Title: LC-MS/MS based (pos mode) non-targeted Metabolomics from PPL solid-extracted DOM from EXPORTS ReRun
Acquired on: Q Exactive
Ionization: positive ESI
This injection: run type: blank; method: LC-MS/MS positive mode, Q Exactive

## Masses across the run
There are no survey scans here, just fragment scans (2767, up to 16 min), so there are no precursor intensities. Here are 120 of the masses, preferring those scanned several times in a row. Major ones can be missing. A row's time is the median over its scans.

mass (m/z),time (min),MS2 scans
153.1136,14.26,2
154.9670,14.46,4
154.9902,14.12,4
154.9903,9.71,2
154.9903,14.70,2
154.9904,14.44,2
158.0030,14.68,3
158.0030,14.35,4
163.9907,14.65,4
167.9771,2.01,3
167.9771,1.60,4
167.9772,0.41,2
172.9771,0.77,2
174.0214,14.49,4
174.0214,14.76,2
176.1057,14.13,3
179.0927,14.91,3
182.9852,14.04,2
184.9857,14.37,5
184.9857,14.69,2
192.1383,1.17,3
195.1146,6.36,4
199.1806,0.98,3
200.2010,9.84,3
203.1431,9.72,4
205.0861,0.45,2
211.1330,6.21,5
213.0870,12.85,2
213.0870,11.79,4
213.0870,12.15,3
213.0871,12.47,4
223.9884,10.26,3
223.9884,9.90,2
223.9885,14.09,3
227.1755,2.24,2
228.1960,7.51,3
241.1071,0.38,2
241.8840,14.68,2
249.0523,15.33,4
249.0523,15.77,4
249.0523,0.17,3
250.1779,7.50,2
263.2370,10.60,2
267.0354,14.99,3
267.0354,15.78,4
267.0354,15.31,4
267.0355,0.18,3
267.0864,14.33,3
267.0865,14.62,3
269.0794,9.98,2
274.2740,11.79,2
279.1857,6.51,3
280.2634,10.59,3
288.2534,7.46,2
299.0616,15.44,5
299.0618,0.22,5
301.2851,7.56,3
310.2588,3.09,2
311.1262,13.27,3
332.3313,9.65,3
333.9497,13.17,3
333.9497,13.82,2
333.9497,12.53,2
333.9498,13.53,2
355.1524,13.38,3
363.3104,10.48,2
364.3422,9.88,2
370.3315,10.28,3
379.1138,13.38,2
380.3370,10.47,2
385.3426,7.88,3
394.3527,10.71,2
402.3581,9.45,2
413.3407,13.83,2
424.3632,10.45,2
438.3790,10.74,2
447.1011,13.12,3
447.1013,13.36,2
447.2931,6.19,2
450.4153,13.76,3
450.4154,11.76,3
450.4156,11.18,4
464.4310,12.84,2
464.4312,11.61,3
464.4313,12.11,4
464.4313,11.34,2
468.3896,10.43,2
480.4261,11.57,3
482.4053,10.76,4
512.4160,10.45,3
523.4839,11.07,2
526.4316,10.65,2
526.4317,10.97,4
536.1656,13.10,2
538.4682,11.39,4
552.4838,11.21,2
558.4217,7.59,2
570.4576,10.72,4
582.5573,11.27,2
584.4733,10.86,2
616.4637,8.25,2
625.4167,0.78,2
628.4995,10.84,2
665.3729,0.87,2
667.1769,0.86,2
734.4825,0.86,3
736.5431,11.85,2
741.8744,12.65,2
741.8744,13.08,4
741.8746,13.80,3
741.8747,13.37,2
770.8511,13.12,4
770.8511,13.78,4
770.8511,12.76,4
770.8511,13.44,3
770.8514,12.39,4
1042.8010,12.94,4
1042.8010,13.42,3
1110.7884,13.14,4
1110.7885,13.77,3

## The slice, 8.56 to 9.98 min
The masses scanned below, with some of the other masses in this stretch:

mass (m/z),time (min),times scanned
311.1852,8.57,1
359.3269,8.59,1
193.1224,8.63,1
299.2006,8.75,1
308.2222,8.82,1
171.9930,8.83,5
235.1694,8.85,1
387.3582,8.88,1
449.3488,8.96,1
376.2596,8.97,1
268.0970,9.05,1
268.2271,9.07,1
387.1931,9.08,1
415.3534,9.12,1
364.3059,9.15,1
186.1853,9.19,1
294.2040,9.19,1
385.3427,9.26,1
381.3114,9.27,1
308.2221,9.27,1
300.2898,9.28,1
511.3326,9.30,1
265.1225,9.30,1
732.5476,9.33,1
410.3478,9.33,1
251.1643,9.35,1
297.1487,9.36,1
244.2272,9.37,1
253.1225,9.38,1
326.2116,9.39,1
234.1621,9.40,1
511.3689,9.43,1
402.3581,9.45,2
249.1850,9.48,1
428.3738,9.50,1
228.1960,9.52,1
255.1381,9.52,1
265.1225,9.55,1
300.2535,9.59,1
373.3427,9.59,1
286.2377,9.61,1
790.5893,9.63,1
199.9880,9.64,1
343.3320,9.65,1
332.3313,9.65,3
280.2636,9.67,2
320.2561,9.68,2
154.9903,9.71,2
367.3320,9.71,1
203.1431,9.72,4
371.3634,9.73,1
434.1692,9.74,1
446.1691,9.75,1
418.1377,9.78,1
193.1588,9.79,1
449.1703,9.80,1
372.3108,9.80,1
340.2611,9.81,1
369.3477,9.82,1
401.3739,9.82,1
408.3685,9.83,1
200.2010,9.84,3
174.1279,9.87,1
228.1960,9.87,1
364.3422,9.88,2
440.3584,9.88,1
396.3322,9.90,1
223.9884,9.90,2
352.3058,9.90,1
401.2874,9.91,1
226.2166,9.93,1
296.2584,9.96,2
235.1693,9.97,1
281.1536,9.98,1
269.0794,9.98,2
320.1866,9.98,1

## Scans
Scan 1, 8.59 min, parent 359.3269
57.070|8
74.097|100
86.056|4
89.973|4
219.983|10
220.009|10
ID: Ion formula probably C20H43N2O3+.
Peaks:
74.097 C4H12N+
57.070 C4H9+

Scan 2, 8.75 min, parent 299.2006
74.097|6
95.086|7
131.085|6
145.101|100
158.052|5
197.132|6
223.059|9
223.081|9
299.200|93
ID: Ion formula probably C20H27O2+.
Candidates for C20H26O2 [M+H]+, with the chance of each:
COC1=CC2=CCC3C(CCC4(C)C(=O)C5CC5C34)C2CC1 (12%)
C=C(C)C(=O)OC1(C2CCCC2)CCCCc2ccccc21 (6%)
none of these (82%)
Peaks:
299.200 C20H27O2+ precursor
145.101 C11H13+ loss of C9H14O2
131.085 C10H11+ loss of C10H16O2
95.086 C7H11+

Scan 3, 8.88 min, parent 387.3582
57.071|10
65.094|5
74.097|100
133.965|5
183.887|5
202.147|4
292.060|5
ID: Fragments with one fitting formula: 74.097 C4H12N+. Ranked ion formulas (unconfirmed): C22H47N2O3+ 0.30.

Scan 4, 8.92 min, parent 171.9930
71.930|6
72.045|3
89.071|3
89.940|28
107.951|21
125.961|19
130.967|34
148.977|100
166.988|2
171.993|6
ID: Reads as inorganic or metal-containing ion.

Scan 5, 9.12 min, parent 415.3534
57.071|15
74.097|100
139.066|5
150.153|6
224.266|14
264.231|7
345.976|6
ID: Fragments with one fitting formula: 74.097 C4H12N+. Ranked ion formulas (unconfirmed): C23H47N2O4+ 0.36.

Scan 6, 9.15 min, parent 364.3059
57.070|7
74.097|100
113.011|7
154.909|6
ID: Ion formula probably C19H42NO5+.
Peaks:
74.097 C4H12N+
57.070 C4H9+

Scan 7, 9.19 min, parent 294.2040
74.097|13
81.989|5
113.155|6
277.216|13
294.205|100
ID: Composition C15H29NNaO3+; not identified further. Another ion of the same compound would help confirm this.

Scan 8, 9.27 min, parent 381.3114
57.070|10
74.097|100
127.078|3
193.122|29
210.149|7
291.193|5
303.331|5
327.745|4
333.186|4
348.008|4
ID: Ranked ion formulas (unconfirmed): C22H41N2O3+ 0.59. Top candidate: [M+H]+ of C22H40N2O3. If C22H41N2O3+: peaks explained: 210.149 C12H20NO2+, 193.122 C12H17O2+, 74.097 C4H12N+, 57.070 C4H9+.

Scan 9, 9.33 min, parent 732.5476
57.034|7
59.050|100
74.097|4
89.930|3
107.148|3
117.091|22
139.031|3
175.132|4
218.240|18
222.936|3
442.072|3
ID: [M+NH4]+ of C36H74O13, probably PPG (12), CC(O)COC(C)COC(C)COC(C)COC(C)COC(C)COC(C)COC(C)COC(C)COC(C)COC(C)COC(C)CO. Likely class: Organooxygen compounds.
Candidates for C36H74O13 [M+NH4]+, with the chance of each:
PPG (12), CC(O)COC(C)COC(C)COC(C)COC(C)COC(C)COC(C)COC(C)COC(C)COC(C)COC(C)COC(C)CO (86%)
none of these (14%)
Peaks:
117.091 C6H13O2+
59.050 C3H7O+
57.034 C3H5O+

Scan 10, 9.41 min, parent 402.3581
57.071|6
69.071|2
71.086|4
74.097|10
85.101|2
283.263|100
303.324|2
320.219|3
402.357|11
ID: Composition C23H48NO4+; not identified further.
Peaks:
402.357 C23H48NO4+ precursor
283.263 C18H35O2+ loss of C5H13NO2
74.097 C4H12N+
71.086 C5H11+
57.071 C4H9+

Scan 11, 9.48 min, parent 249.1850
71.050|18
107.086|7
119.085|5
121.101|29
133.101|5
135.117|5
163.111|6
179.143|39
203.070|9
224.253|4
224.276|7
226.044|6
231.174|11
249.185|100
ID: C16H25O2+; most likely C16H24O2 as [M+H]+. No structure assigned.
Peaks:
249.185 C16H25O2+ precursor
231.174 C16H23O+ loss of H2O
179.143 C12H19O+ loss of C4H6O
163.111 C11H15O+ loss of C5H10O
135.117 C10H15+ loss of C6H10O2
133.101 C10H13+ loss of C6H12O2
121.101 C9H13+ loss of C7H12O2
119.085 C9H11+ loss of C7H14O2
107.086 C8H11+ loss of C8H14O2
71.050 C4H7O+ loss of C12H18O

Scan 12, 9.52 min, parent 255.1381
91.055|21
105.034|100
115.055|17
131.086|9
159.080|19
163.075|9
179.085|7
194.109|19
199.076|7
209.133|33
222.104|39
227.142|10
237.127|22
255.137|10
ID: Composition C17H19O2+; not identified further.
Peaks:
255.137 C17H19O2+ precursor
237.127 C17H17O+ loss of H2O
222.104 C16H14O+•
209.133 C16H17+ loss of CH2O2
199.076 C13H11O2+ loss of C4H8
194.109 C15H14+•
179.085 C14H11+ loss of C3H8O2
163.075 C10H11O2+ loss of C7H8
159.080 C11H11O+ loss of C6H8O
131.086 C10H11+ loss of C7H8O2
115.055 C9H7+ loss of C8H12O2
105.034 C7H5O+ loss of C10H14O
91.055 C7H7+ loss of C10H12O2

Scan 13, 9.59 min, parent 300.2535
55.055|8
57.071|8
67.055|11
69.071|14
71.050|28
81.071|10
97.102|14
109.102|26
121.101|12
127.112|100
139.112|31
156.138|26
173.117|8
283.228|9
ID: Composition C17H34NO3+; not identified further.
Peaks:
283.228 C17H31O3+ loss of NH3
173.117 C9H17O3+ loss of C8H17N
156.138 C9H18NO+ loss of C8H16O2
139.112 C9H15O+ loss of C8H19NO2
127.112 C8H15O+ loss of C9H19NO2
121.101 C9H13+
109.102 C8H13+ loss of C9H21NO3
97.102 C7H13+
81.071 C6H9+
71.050 C4H7O+
69.071 C5H9+
67.055 C5H7+
57.071 C4H9+
55.055 C4H7+

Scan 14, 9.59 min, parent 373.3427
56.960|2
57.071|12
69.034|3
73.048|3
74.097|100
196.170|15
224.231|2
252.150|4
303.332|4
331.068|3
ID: Ion formula probably C21H45N2O3+.
Peaks:
196.170 C12H22NO+
74.097 C4H12N+
57.071 C4H9+

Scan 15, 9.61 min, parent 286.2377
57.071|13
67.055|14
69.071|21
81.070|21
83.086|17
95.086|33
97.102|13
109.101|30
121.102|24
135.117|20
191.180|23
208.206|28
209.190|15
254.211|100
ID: C16H32NO3+; most likely C16H31NO3 as [M+H]+. No structure assigned.
Peaks:
254.211 C15H28NO2+ loss of CH4O
209.190 C14H25O+ loss of C2H7NO2
208.206 C14H26N+ loss of C2H6O3
191.180 C14H23+
135.117 C10H15+
121.102 C9H13+
109.101 C8H13+ loss of C8H19NO3
97.102 C7H13+ loss of C9H19NO3
95.086 C7H11+ loss of C9H21NO3
83.086 C6H11+
81.070 C6H9+
69.071 C5H9+
67.055 C5H7+
57.071 C4H9+

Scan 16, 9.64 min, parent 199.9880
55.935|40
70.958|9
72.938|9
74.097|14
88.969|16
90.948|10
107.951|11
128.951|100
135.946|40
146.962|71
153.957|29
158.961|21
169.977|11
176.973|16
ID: Reads as inorganic or metal-containing ion.

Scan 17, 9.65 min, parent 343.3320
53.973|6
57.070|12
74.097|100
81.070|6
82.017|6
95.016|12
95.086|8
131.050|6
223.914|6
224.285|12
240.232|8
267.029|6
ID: Composition C20H43N2O2+; not identified further.
Peaks:
240.232 C15H30NO+ loss of C5H13NO
95.086 C7H11+
81.070 C6H9+
74.097 C4H12N+
57.070 C4H9+

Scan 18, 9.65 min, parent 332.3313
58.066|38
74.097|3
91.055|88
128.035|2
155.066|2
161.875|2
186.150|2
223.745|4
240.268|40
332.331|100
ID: Likely Benzyl-dimethyl-tetradecylammonium, CCCCCCCCCCCCCC[N+](C)(C)Cc1ccccc1 or a close isomer (C23H42N, [M]+). Likely class: Benzene and substituted derivatives.
Peaks:
332.331 C23H42N+ precursor
91.055 C7H7+
58.066 C3H8N+

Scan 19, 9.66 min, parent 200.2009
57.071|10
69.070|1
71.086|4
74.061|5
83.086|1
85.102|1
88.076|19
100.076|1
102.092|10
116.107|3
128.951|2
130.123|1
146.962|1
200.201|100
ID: Likely Dodecanamide, CCCCCCCCCCCC(N)=O or a close isomer (C12H25NO, [M+H]+). Likely class: Fatty Acyls.
Peaks:
200.201 C12H26NO+ precursor
130.123 C7H16NO+ loss of C5H10
116.107 C6H14NO+ loss of C6H12
102.092 C5H12NO+ loss of C7H14
100.076 C5H10NO+ loss of C7H16
88.076 C4H10NO+ loss of C8H16
85.102 C6H13+ loss of C6H13NO
83.086 C6H11+ loss of C6H15NO
74.061 C3H8NO+ loss of C9H18
71.086 C5H11+ loss of C7H15NO
69.070 C5H9+ loss of C7H17NO
57.071 C4H9+ loss of C8H17NO

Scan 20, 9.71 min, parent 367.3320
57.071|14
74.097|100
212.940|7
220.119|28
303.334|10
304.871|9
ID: Composition C22H43N2O2+; not identified further. A better scan would help confirm this.
Peaks:
74.097 C4H12N+
57.071 C4H9+

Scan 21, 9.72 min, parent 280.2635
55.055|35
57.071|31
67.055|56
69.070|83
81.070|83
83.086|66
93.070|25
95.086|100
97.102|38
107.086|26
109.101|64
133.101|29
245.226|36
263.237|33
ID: Tentatively the lipid FA 18:2 amide (C18H33NO, [M+H]+).
Peaks:
263.237 C18H31O+ loss of NH3
245.226 C18H29+ loss of H2O + NH3
133.101 C10H13+
109.101 C8H13+ loss of C10H21NO
107.086 C8H11+ loss of C10H23NO
97.102 C7H13+ loss of C11H21NO
95.086 C7H11+ loss of C11H23NO
93.070 C7H9+ loss of C11H25NO
83.086 C6H11+ loss of C12H23NO
81.070 C6H9+ loss of C12H25NO
69.070 C5H9+
67.055 C5H7+
57.071 C4H9+
55.055 C4H7+

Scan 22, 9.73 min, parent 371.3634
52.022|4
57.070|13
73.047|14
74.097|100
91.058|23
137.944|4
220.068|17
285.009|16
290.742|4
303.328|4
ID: Ion formula probably C22H47N2O2+.
Peaks:
74.097 C4H12N+
57.070 C4H9+

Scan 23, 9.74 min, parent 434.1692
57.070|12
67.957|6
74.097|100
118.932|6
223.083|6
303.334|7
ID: Fragments with one fitting formula: 74.097 C4H12N+, 57.070 C4H9+.

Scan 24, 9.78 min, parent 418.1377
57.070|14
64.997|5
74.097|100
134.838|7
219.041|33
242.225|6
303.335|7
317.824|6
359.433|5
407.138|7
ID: Fragments with one fitting formula: 74.097 C4H12N+, 57.070 C4H9+. Ranked ion formulas (unconfirmed): C17H25ClN3O7+ 0.11.

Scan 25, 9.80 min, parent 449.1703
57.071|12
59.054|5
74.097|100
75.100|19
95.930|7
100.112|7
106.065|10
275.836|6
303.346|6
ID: Fragments with one fitting formula: 106.065 C7H8N+, 100.112 C6H14N+, 74.097 C4H12N+. Ranked ion formulas (unconfirmed): C25H25N2O6+ 0.13.

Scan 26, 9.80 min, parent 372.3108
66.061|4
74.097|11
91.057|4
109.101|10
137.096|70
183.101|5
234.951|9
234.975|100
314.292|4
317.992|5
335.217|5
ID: Ion formula probably C21H42NO4+. Much of the strong signal is not assigned to this ion.

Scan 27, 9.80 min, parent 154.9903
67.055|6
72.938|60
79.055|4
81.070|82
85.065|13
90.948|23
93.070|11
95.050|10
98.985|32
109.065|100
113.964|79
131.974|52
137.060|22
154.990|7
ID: Probably not a sample metabolite as such: iron adduct ion, FeC4H7N2O+.

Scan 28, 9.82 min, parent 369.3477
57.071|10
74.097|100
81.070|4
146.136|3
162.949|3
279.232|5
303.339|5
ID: Composition C22H45N2O2+; not identified further.
Peaks:
81.070 C6H9+
74.097 C4H12N+
57.071 C4H9+

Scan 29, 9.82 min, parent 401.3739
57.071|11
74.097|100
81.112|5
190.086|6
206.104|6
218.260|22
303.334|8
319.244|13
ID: Ion formula probably C23H49N2O3+. A better scan would help confirm this.
Peaks:
74.097 C4H12N+
57.071 C4H9+

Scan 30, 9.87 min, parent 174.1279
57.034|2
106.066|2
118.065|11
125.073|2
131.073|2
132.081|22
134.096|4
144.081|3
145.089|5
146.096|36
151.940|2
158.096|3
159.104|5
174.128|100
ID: [M+H]+ of C12H15N, probably 2,2,4-Trimethyl-1,2-dihydroquinoline, CC1=CC(C)(C)Nc2ccccc21. Likely class: Quinolines and derivatives.
Candidates for C12H15N [M+H]+, with the chance of each:
2,2,4-Trimethyl-1,2-dihydroquinoline, CC1=CC(C)(C)Nc2ccccc21 (83%)
none of these (17%)
Peaks:
174.128 C12H16N+ precursor
159.104 C11H13N+•
158.096 C11H12N+ loss of CH4
146.096 C10H12N+ loss of C2H4
145.089 C10H11N+•
144.081 C10H10N+ loss of C2H6
134.096 C9H12N+ loss of C3H4
132.081 C9H10N+ loss of C3H6
118.065 C8H8N+ loss of C4H8
106.066 C7H8N+ loss of C5H8

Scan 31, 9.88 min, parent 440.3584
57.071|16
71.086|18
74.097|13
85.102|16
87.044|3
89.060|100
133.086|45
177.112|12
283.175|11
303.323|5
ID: Tentatively CCCCCCCCCCOCCOCCOCCOCCOCCOCCO or a related isomer (C22H46O7, [M+NH4]+). Likely class: Organooxygen compounds.
Peaks:
283.175 C12H27O7+ loss of C10H23N
177.112 C8H17O4+
133.086 C6H13O3+
89.060 C4H9O2+
85.102 C6H13+
71.086 C5H11+
57.071 C4H9+

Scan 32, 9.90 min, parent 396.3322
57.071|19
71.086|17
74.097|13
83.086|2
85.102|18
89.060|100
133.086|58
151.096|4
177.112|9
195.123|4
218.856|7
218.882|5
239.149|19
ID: Tentatively 2-[2-[2-[2-(2-decoxyethoxy)ethoxy]ethoxy]ethoxy]ethanol, CCCCCCCCCCOCCOCCOCCOCCOCCO or a related isomer (C20H42O6, [M+NH4]+). Likely class: Organooxygen compounds.
Peaks:
239.149 C10H23O6+ loss of C10H23N
195.123 C8H19O5+
177.112 C8H17O4+
151.096 C6H15O4+
133.086 C6H13O3+
89.060 C4H9O2+
85.102 C6H13+
71.086 C5H11+
57.071 C4H9+

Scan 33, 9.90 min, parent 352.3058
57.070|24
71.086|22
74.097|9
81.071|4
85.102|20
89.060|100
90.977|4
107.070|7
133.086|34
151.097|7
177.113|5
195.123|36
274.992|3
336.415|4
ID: Tentatively 2-[2-[2-(2-decoxyethoxy)ethoxy]ethoxy]ethanol, CCCCCCCCCCOCCOCCOCCOCCO or a related isomer (C18H38O5, [M+NH4]+). Likely class: Organooxygen compounds.
Peaks:
195.123 C8H19O5+ loss of C10H23N
151.097 C6H15O4+
107.070 C4H11O3+
85.102 C6H13+
71.086 C5H11+
57.070 C4H9+

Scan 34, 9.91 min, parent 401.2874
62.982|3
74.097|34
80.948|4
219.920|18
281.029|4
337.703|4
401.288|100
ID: Appears at about the same time as scan 32, and together they fit one molecule, C20H42O6, as [M+NH4]+ there and [M+Na]+ here. So this ion is probably C20H42NaO6+.

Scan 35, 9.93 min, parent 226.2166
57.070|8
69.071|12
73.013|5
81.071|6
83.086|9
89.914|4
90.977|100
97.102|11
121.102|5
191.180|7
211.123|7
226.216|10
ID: Ion formula probably C14H28NO+. Much of the strong signal is not assigned to this ion.

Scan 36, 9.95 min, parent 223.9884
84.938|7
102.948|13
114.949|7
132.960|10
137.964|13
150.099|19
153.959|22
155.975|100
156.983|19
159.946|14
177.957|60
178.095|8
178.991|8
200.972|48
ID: Reads as inorganic or metal-containing ion.

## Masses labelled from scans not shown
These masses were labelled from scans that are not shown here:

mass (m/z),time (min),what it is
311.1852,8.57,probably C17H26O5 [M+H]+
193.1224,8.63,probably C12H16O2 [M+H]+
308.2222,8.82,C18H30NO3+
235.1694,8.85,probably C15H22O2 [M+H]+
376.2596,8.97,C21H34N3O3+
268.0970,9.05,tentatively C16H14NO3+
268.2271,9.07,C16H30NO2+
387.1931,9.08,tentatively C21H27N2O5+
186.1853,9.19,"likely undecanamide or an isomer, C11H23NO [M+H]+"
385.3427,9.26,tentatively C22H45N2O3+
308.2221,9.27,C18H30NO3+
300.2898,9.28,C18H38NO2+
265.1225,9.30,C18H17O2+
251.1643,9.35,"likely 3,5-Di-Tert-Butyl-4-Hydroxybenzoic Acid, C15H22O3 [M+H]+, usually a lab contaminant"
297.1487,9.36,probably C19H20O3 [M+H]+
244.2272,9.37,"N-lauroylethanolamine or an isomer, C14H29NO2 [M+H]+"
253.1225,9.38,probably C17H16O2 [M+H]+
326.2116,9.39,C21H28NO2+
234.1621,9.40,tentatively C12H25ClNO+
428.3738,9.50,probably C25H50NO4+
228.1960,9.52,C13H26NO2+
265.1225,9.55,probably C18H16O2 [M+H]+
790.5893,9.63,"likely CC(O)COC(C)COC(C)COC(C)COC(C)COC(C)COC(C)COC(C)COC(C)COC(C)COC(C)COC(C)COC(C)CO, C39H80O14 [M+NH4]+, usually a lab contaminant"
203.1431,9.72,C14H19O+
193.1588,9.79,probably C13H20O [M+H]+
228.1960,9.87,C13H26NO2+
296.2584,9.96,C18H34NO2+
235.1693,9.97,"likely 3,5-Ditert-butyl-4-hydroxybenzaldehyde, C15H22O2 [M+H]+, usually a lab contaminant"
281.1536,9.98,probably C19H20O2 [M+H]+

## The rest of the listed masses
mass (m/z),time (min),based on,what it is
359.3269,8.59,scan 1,tentatively C20H43N2O3+
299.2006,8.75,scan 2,tentatively C20H27O2+
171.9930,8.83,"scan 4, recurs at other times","probably an inorganic or metal-containing ion (perhaps background, or a peak's tail)"
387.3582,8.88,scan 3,unknown
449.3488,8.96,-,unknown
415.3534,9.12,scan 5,unknown
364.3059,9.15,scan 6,tentatively C19H42NO5+
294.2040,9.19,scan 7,probably C15H29NNaO3+
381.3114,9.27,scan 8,unknown
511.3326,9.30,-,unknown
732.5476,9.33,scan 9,"likely PPG (12), C36H74O13 [M+NH4]+, usually a lab contaminant"
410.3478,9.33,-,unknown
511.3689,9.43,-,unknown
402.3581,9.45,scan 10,C23H48NO4+
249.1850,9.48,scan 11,probably C16H24O2 [M+H]+
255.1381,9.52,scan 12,C17H19O2+
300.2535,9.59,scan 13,C17H34NO3+
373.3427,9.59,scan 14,tentatively C21H45N2O3+
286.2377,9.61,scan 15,probably C16H31NO3 [M+H]+
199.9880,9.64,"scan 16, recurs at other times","probably an inorganic or metal-containing ion (perhaps background, or a peak's tail)"
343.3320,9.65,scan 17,C20H43N2O2+
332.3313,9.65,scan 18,"likely Benzyl-dimethyl-tetradecylammonium or an isomer, C23H42N [M]+, usually a lab contaminant"
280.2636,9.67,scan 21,"tentatively FA 18:2 amide, C18H33NO [M+H]+"
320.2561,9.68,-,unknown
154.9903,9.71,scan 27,probably an iron adduct ion
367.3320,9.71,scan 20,probably C22H43N2O2+
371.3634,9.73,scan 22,tentatively C22H47N2O2+
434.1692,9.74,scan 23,unknown
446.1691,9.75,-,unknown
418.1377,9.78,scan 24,unknown
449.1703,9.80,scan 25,unknown
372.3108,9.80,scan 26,tentatively C21H42NO4+ (the spectrum may be mixed)
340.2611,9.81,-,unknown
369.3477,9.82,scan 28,C22H45N2O2+
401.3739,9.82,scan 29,tentatively C23H49N2O3+
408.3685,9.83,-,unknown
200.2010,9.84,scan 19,"likely Dodecanamide or an isomer, C12H25NO [M+H]+, usually a lab contaminant"
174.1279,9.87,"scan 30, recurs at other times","likely 2,2,4-Trimethyl-1,2-dihydroquinoline, C12H15N [M+H]+, usually a lab contaminant (perhaps background, or a peak's tail)"
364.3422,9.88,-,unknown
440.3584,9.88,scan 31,"tentatively CCCCCCCCCCOCCOCCOCCOCCOCCOCCO or an isomer, C22H46O7 [M+NH4]+, usually a lab contaminant"
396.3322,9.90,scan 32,"tentatively 2-[2-[2-[2-(2-decoxyethoxy)ethoxy]ethoxy]ethoxy]ethanol or an isomer, C20H42O6 [M+NH4]+, usually a lab contaminant"
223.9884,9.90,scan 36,probably an inorganic or metal-containing ion
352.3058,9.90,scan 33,"tentatively 2-[2-[2-(2-decoxyethoxy)ethoxy]ethoxy]ethanol or an isomer, C18H38O5 [M+NH4]+, usually a lab contaminant"
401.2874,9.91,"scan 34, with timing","probably [M+Na]+ of the molecule that gives 396.3322 (C20H42O6), usually a lab contaminant"
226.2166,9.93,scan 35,tentatively C14H28NO+ (the spectrum may be mixed)
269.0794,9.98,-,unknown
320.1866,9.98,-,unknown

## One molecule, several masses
- At 9.90 min, 2 masses probably come from one molecule, tentatively 2-[2-[2-[2-(2-decoxyethoxy)ethoxy]ethoxy]ethoxy]ethanol or an isomer (C20H42O6), usually a lab contaminant: 396.3322 [M+NH4]+ and 401.2874 [M+Na]+.